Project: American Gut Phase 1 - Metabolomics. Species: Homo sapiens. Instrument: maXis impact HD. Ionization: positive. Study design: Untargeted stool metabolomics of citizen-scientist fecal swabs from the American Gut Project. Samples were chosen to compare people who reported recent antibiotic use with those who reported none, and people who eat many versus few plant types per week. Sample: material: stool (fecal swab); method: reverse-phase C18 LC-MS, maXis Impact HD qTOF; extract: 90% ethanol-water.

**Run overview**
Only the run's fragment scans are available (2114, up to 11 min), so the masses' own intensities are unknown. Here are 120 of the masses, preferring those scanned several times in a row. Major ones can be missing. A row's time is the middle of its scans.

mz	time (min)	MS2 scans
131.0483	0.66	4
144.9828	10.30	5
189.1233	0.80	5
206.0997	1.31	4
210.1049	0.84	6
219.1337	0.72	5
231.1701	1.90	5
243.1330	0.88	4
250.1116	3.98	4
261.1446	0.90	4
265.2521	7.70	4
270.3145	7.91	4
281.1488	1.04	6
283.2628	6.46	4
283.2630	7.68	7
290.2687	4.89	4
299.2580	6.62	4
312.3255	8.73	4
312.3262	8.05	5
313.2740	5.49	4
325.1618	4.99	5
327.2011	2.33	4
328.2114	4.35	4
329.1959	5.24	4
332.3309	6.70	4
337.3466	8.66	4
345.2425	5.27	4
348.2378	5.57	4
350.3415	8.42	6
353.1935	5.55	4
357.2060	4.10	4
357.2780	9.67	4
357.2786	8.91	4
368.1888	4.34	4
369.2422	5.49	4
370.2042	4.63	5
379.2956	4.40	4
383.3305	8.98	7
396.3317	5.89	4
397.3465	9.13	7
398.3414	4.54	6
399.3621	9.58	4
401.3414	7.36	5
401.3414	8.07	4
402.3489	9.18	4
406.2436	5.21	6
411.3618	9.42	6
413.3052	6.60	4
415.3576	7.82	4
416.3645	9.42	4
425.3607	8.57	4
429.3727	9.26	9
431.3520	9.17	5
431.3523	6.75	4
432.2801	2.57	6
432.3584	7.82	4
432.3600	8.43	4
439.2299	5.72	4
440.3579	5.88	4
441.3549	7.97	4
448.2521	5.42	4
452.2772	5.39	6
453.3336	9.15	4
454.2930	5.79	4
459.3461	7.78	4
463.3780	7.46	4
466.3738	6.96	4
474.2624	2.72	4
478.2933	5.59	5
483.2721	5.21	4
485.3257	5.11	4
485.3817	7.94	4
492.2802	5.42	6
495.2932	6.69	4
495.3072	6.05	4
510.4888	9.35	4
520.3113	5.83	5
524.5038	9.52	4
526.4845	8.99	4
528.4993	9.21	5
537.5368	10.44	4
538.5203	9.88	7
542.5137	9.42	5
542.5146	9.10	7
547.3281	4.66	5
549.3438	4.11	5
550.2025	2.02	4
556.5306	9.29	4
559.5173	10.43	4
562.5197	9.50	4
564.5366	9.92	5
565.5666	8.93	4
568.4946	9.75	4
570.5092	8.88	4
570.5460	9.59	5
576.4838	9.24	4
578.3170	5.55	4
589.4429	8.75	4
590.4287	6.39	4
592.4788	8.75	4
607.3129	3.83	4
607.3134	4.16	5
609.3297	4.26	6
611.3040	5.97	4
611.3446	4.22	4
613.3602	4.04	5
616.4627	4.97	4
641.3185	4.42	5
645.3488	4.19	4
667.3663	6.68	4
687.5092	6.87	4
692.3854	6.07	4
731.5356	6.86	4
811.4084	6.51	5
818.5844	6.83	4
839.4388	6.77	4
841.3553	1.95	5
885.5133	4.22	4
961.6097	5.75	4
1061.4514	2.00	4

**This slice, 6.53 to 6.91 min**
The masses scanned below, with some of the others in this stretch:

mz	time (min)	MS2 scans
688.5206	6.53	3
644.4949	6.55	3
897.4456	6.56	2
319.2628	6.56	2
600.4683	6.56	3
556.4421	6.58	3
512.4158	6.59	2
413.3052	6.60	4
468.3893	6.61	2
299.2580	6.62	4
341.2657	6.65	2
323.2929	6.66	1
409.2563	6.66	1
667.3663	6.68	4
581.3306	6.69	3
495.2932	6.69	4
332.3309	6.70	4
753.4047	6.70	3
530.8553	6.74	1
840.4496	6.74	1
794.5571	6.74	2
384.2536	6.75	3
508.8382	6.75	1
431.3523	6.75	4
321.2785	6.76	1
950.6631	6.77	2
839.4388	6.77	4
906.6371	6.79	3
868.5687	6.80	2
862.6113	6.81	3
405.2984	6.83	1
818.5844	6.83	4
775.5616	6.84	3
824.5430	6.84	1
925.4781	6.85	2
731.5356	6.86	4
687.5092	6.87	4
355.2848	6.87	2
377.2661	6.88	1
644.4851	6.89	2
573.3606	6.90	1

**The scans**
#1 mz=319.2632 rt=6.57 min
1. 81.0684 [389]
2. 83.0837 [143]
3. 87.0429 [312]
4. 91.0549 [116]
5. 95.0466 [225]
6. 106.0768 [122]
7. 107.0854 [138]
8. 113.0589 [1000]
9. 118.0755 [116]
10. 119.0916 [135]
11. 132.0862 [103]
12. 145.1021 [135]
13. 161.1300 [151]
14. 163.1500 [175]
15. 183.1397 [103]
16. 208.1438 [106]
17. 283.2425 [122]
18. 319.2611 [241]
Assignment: The ion is C21H35O2+.
Structure candidates, most likely first:
- 3alpha-hydroxy-5alpha-pregnan-20-one, CC(=O)C1CCC2C3CCC4CC(O)CCC4(C)C3CCC12C as [M+H]+: 0.25
- Pregnanetriol, CC(O)C1(O)CCC2C3CCC4CC(O)CCC4(C)C3CCC21C as [M+H-H2O]+: 0.07
- pregnenediol, CC(O)C1CCC2C3CC=C4CC(O)CCC4(C)C3CCC12C as [M+H]+: 0.04
- 5alpha-pregnan-20beta-ol-3-one, CC(O)C1CCC2C3CCC4CC(=O)CCC4(C)C3CCC12C as [M+H]+: 0.03
- none of these: 0.61
Peaks:
- 319.2611 precursor
- 283.2425 C21H31+ (2 H2O lost)
- 113.0589 C6H9O2+
- 107.0854 C8H11+
- 106.0768 C8H10+•
- 91.0549 C7H7+
- 87.0429 C4H7O2+

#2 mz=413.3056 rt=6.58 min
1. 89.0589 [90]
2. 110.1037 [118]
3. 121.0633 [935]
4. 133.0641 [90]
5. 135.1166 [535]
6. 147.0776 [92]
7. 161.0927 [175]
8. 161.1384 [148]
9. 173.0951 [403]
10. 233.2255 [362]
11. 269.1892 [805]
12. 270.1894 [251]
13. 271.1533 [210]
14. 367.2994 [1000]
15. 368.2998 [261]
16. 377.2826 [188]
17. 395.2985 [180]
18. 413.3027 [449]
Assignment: The ion is C27H41O3+. Class: Steroids and steroid derivatives.
Structure candidates for C27H40O3 [M+H]+, most likely first:
- CC(CO)CCCC(C)C1C(=O)CC2C3CCC4=CC(=O)C=CC4(C)C3CCC21C: 0.10
- CC(COC1CCCCO1)C1CCC2C3CCC4=CC(=O)C=CC4(C)C3CCC12C: 0.03
- CC(CCCC(C)C1CCC2C3CCC4=CC(=O)C=CC4(C)C3CCC12C)C(=O)O: 0.03
- none of these: 0.84
Peaks:
- 413.3027 precursor
- 377.2826 C27H37O+ (2 H2O lost)
- 367.2994 C26H39O+ (CH2O2 lost)
- 269.1892 C19H25O+
- 233.2255 C17H29+
- 173.0951 C12H13O+
- 135.1166 C10H15+
- 133.0641 C9H9O+

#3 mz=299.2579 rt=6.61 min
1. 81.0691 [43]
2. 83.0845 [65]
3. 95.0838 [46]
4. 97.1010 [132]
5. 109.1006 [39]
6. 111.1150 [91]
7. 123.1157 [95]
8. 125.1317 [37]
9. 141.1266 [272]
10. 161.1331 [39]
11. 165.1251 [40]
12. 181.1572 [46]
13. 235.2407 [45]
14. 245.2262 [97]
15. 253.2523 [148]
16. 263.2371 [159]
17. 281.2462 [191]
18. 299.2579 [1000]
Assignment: The ion is C18H35O3+.
Peaks:
- 299.2579 precursor
- 281.2462 C18H33O2+ (H2O lost)
- 263.2371 C18H31O+ (2 H2O lost)
- 253.2523 C17H33O+ (CH2O2 lost)
- 245.2262 C18H29+ (3 H2O lost)
- 235.2407 C17H31+ (CH2O2 + H2O lost)
- 161.1331 C12H17+
- 141.1266 C9H17O+
- 125.1317 C9H17+
- 123.1157 C9H15+
- 109.1006 C8H13+
- 97.1010 C7H13+
- 83.0845 C6H11+
- 81.0691 C6H9+

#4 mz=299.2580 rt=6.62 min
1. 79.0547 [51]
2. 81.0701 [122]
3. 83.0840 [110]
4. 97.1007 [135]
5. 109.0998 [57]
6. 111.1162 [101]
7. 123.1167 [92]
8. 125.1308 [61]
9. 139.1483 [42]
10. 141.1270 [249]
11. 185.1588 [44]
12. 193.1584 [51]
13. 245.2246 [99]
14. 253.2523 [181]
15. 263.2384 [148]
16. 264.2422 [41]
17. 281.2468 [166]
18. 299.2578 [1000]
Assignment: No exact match. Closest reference: FA 18:2 ([M+H]+ 281.2475), shifted by +18.0106 (+H2O). Ion formula C18H35O3+. Treat the relationship as a lead only.
Peaks:
- 299.2578 precursor
- 281.2468 C18H33O2+ (H2O lost)
- 245.2246 C18H29+ (3 H2O lost)
- 141.1270 C9H17O+
- 139.1483 C10H19+
- 123.1167 C9H15+
- 111.1162 C8H15+
- 97.1007 C7H13+
- 81.0701 C6H9+

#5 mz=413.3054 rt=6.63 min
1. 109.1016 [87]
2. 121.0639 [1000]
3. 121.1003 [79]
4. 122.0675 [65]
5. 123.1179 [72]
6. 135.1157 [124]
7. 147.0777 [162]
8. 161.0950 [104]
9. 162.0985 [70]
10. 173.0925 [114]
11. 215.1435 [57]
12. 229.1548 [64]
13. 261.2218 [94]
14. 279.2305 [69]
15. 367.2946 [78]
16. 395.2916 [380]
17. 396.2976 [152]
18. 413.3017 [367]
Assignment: The ion is C27H41O3+. Class: Steroids and steroid derivatives.
Peaks:
- 413.3017 precursor
- 395.2916 C27H39O2+ (H2O lost)
- 279.2305 C18H31O2+
- 261.2218 C18H29O+
- 215.1435 C15H19O+
- 161.0950 C11H13O+
- 135.1157 C10H15+
- 121.1003 C9H13+
- 121.0639 C8H9O+
- 109.1016 C8H13+

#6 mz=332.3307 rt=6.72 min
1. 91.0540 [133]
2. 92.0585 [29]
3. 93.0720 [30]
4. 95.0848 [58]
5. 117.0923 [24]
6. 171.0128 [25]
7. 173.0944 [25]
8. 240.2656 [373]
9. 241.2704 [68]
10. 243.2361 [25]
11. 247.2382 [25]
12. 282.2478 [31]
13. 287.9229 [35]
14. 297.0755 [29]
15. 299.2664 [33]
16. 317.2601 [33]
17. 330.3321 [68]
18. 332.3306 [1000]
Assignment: The ion is C23H42N+.

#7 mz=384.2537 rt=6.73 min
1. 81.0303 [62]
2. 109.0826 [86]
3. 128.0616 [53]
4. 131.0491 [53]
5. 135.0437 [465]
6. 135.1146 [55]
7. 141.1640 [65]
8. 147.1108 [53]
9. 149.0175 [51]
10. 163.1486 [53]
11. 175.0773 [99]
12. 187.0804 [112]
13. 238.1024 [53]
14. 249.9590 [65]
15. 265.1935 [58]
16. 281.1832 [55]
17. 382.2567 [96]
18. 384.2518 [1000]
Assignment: Tentatively guineensine, CC(C)CNC(=O)C=CC=CCCCCCCC=Cc1ccc2c(c1)OCO2 or a related isomer (C24H33NO3, [M+H]+).

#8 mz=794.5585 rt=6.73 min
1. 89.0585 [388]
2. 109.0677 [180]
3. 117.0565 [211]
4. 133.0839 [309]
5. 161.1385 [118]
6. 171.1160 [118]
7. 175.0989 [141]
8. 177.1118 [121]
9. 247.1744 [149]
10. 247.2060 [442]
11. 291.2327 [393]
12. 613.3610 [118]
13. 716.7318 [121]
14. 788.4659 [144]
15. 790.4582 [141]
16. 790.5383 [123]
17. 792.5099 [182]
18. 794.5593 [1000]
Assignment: By mass alone: 171.1160 C13H15+, 161.1385 C6H17N4O+. No formula scored well. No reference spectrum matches.

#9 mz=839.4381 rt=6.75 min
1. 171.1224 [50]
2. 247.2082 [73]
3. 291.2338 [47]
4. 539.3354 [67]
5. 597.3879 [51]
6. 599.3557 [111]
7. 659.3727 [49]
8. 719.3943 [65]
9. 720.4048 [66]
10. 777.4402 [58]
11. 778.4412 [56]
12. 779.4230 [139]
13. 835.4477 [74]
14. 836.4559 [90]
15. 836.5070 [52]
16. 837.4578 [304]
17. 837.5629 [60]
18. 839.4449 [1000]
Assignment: Precursor loses C6H12O6 to 659.3727. No formula scored well. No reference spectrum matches.

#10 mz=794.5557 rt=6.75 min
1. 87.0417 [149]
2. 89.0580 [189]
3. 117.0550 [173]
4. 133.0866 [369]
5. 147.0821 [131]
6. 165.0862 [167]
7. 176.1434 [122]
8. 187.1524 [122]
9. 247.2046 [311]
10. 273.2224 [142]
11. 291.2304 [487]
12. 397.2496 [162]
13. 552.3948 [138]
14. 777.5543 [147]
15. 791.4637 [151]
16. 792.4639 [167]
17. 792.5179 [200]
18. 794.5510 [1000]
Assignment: By mass alone: 133.0866 C6H13O3+, 117.0550 C5H9O3+. Commonly read as 133.0866 (polyethylene glycol unit), though other structures fit. No formula scored well. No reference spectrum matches.

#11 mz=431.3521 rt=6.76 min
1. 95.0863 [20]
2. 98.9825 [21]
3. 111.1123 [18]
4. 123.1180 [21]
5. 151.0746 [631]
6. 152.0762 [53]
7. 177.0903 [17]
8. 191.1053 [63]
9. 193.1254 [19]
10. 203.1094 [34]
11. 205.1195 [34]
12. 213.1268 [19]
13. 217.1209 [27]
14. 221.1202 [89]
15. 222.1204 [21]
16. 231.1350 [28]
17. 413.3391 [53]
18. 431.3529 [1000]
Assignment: The ion is C28H47O3+. A better scan would help confirm this.
Peaks:
- 431.3529 precursor
- 413.3391 C28H45O2+ (H2O lost)
- 217.1209 C14H17O2+
- 191.1053 C12H15O2+
- 151.0746 C9H11O2+

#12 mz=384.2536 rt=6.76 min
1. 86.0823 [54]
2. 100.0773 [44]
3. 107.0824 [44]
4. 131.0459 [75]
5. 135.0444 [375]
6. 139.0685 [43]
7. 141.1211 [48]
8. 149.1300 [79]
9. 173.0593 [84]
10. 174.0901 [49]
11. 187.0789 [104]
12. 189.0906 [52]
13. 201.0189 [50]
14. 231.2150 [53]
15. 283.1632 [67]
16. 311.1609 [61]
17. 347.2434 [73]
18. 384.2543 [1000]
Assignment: Tentatively guineensine, CC(C)CNC(=O)C=CC=CCCCCCCC=Cc1ccc2c(c1)OCO2 or a related isomer (C24H33NO3, [M+H]+).

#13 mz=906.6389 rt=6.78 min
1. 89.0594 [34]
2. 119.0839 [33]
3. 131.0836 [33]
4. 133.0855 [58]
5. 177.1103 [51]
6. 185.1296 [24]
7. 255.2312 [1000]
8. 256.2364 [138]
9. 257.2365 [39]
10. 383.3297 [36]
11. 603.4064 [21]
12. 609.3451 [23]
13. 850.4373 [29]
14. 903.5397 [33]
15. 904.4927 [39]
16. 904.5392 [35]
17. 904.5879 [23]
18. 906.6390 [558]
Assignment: Best ion formula, uncertain: C44H92NO17+. Another ion of the same compound would help confirm this.
Peaks:
- 906.6390 precursor
- 255.2312 C16H31O2+
- 133.0855 C6H13O3+

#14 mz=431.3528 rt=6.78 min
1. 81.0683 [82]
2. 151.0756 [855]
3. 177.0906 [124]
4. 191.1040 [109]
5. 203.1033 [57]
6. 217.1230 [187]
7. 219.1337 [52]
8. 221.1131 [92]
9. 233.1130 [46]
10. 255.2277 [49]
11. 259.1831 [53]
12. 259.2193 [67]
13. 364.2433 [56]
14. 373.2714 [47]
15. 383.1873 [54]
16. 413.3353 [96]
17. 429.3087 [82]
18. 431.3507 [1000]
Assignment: Best ion formula, uncertain: C28H47O3+.
Peaks:
- 431.3507 precursor
- 373.2714 C24H37O3+ (C4H10 lost)
- 217.1230 C14H17O2+
- 177.0906 C11H13O2+
- 151.0756 C9H11O2+

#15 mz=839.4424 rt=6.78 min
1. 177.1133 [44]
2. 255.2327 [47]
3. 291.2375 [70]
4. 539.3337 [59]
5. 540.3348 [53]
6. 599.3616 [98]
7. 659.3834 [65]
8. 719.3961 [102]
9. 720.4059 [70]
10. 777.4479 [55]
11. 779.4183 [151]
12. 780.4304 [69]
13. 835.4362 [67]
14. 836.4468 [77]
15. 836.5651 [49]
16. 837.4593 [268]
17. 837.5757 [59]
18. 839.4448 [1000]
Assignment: Precursor loses C2H4O2 to 779.4183. No formula scored well. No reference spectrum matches.

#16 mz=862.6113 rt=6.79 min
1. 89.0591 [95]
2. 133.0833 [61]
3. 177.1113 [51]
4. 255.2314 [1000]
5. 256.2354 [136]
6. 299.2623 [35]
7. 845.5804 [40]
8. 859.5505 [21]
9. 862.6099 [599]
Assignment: Likely CCCCCCCCCCCCCC(=O)OCCOCCOCCOCCOCCOCCOCCOCCOCCOCCOCCOCCOCCOCCO or a close isomer (C42H84O16, [M+NH4]+). Class: Fatty Acyls.
Peaks:
- 862.6099 precursor
- 255.2314 C16H31O2+
- 177.1113 C8H17O4+
- 89.0591 C4H9O2+

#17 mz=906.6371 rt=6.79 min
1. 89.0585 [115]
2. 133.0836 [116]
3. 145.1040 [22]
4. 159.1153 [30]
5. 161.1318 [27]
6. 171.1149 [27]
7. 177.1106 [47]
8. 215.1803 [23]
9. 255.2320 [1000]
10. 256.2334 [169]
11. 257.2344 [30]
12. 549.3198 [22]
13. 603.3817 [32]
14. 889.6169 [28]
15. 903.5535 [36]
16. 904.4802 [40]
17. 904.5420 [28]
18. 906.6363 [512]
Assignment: Best ion formula, uncertain: C44H92NO17+. Another ion of the same compound would help confirm this.
Peaks:
- 906.6363 precursor
- 255.2320 C16H31O2+

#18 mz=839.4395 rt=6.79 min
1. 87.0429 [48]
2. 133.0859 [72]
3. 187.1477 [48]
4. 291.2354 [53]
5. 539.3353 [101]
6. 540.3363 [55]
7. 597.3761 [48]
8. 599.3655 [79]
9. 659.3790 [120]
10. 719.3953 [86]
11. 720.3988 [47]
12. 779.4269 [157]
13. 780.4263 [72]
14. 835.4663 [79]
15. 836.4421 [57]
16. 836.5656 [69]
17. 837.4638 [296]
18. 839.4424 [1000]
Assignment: Best ion formula, uncertain: C41H68NaO16+. A better scan would help confirm this.

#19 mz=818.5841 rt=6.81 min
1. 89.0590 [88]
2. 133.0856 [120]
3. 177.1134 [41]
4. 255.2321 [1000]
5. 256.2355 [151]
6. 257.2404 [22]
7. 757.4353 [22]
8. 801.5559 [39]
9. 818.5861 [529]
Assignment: Likely CCCCCCCCCCCCCC(=O)OCCOCCOCCOCCOCCOCCOCCOCCOCCOCCOCCOCCOCCO or a close isomer (C40H80O15, [M+NH4]+). Class: Fatty Acyls.
Peaks:
- 818.5861 precursor
- 255.2321 C16H31O2+
- 133.0856 C6H13O3+
- 89.0590 C4H9O2+

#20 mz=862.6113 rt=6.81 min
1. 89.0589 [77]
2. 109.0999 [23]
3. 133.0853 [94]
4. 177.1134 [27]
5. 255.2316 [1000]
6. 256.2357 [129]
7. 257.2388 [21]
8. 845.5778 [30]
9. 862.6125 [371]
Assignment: Likely CCCCCCCCCCCCCC(=O)OCCOCCOCCOCCOCCOCCOCCOCCOCCOCCOCCOCCOCCOCCO or a close isomer (C42H84O16, [M+NH4]+). Class: Fatty Acyls.
Peaks:
- 862.6125 precursor
- 255.2316 C16H31O2+
- 133.0853 C6H13O3+
- 89.0589 C4H9O2+

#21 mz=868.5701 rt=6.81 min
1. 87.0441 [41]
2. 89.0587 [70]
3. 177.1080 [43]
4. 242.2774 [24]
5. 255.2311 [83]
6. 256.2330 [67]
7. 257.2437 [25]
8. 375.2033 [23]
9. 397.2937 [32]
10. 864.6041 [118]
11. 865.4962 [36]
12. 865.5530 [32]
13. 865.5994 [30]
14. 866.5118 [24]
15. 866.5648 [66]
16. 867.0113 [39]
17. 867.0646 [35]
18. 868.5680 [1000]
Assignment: By mass alone: 89.0587 C4H9O2+, 87.0441 C4H7O2+. Commonly read as 89.0587 (polyethylene glycol unit), though other structures fit. No formula scored well. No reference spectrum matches.

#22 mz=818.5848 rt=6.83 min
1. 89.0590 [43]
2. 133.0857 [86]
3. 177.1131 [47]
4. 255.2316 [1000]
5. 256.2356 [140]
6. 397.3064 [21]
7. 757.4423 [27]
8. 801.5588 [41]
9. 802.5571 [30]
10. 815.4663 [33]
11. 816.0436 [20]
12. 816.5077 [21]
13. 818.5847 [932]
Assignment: Tentatively CCCCCCCCCCCCCC(=O)OCCOCCOCCOCCOCCOCCOCCOCCOCCOCCOCCOCCOCCO or a related isomer (C40H80O15, [M+NH4]+). A better scan would help confirm this.
Peaks:
- 818.5847 precursor
- 801.5588 C40H81O15+ (NH3 lost)
- 255.2316 C16H31O2+
- 133.0857 C6H13O3+
- 89.0590 C4H9O2+

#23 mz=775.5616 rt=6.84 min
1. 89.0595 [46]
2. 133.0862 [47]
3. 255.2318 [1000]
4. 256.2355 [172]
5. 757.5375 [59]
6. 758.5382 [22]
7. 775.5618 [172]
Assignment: Best ion formula, uncertain: C39H81O14+. What was isolated is the M+2 isotope of that ion.

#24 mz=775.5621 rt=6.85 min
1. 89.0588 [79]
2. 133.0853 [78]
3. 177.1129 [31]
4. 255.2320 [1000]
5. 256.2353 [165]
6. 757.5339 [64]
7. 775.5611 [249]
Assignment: Best ion formula, uncertain: C39H81O14+. What was isolated is the M+2 isotope of that ion.

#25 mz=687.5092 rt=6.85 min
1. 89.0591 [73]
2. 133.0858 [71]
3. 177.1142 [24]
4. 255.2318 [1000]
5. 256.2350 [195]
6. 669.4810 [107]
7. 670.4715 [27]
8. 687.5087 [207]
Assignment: Best ion formula, uncertain: C35H73O12+. Class: Organooxygen compounds. What was isolated is the M+2 isotope of that ion.

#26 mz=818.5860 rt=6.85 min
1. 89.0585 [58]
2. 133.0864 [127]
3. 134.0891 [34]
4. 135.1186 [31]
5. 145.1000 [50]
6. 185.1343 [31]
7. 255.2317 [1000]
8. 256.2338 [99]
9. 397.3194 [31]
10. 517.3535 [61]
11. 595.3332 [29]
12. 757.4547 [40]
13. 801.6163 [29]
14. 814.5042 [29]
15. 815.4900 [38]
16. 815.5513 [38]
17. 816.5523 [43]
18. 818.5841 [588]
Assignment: Likely CCCCCCCCCCCCCC(=O)OCCOCCOCCOCCOCCOCCOCCOCCOCCOCCOCCOCCOCCO or a close isomer (C40H80O15, [M+NH4]+). Class: Fatty Acyls.
Peaks:
- 818.5841 precursor
- 255.2317 C16H31O2+
- 145.1000 C11H13+
- 133.0864 C6H13O3+
- 89.0585 C4H9O2+

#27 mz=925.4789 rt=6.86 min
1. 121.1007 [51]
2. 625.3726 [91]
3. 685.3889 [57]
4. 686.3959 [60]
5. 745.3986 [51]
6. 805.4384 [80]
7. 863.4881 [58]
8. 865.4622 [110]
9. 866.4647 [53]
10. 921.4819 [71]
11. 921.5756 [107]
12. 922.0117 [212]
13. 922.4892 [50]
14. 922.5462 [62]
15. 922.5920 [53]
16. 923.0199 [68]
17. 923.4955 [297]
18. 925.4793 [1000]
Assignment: Best ion formula, uncertain: C45H74NaO18+. A better scan would help confirm this.

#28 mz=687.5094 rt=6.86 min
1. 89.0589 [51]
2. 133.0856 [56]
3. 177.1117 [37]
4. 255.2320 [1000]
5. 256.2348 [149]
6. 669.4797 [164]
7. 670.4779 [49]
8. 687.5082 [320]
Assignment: Best ion formula, uncertain: C35H73O12+. What was isolated is the M+2 isotope of that ion.

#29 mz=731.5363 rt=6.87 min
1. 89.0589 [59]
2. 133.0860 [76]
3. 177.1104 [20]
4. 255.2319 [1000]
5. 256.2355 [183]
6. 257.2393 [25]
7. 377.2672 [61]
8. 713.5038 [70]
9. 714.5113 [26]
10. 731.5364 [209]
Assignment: By mass alone: 133.0860 C6H13O3+, 89.0589 C4H9O2+. No formula scored well. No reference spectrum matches.

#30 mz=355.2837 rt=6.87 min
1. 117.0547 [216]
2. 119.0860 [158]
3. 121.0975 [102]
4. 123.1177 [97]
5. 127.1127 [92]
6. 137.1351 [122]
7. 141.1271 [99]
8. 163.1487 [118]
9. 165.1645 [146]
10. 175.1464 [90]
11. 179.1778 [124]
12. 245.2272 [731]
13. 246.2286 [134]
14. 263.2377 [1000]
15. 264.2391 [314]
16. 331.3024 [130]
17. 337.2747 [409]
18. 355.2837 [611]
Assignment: Tentative: MG 18:2 (C21H38O4, [M+H]+). (monoacylglycerol).
Peaks:
- 355.2837 precursor
- 337.2747 C21H37O3+ (H2O lost)
- 263.2377 C18H31O+ (C3H8O3 lost)
- 245.2272 C18H29+
- 165.1645 C12H21+
- 163.1487 C12H19+
- 141.1271 C9H17O+
- 119.0860 C9H11+

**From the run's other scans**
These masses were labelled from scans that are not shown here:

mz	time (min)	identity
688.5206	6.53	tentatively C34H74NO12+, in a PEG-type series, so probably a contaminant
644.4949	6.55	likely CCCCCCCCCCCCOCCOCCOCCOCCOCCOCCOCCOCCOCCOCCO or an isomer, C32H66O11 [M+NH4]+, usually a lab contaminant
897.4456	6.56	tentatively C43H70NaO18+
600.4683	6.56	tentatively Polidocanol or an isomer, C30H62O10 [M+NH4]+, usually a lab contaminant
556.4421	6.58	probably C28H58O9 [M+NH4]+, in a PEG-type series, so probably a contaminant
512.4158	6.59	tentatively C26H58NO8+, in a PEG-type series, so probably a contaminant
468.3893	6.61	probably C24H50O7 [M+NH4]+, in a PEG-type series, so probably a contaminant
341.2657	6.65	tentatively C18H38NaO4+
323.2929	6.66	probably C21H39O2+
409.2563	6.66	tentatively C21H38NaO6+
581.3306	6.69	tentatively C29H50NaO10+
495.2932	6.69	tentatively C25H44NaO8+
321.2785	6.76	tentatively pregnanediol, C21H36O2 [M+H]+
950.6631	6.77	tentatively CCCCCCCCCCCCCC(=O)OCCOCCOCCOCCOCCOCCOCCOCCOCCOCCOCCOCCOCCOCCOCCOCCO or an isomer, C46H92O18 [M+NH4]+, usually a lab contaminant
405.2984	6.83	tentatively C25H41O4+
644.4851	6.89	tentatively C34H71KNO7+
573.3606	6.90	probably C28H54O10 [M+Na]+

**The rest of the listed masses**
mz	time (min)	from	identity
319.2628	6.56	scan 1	C21H35O2+
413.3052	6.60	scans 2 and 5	C27H41O3+
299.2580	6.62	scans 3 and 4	C18H35O3+
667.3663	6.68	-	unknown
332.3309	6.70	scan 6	probably C23H42N+
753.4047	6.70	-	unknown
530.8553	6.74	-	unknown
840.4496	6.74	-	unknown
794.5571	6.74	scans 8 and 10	unknown
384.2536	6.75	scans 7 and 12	tentatively guineensine or an isomer, C24H33NO3 [M+H]+
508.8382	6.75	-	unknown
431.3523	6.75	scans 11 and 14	probably C28H47O3+
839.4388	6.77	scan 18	tentatively C41H68NaO16+
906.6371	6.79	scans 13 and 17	tentatively C44H92NO17+
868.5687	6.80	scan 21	unknown
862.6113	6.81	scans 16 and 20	likely CCCCCCCCCCCCCC(=O)OCCOCCOCCOCCOCCOCCOCCOCCOCCOCCOCCOCCOCCOCCO or an isomer, C42H84O16 [M+NH4]+, usually a lab contaminant
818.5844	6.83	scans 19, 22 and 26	likely CCCCCCCCCCCCCC(=O)OCCOCCOCCOCCOCCOCCOCCOCCOCCOCCOCCOCCOCCO or an isomer, C40H80O15 [M+NH4]+, usually a lab contaminant
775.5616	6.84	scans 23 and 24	perhaps an isotope peak of C39H81O14+
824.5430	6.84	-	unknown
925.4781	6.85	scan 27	tentatively C45H74NaO18+
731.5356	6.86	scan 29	unknown
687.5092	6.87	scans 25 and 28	perhaps an isotope peak of C35H73O12+
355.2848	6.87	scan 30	tentatively MG 18:2 or an isomer, C21H38O4 [M+H]+
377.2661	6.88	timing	probably [M+Na]+ of the molecule that gives 355.2848 (tentatively MG 18:2 or an isomer)

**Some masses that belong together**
- At 6.87 min, 2 masses probably come from one molecule, tentatively MG 18:2 or an isomer (C21H38O4): 355.2848 [M+H]+ and 377.2661 [M+Na]+.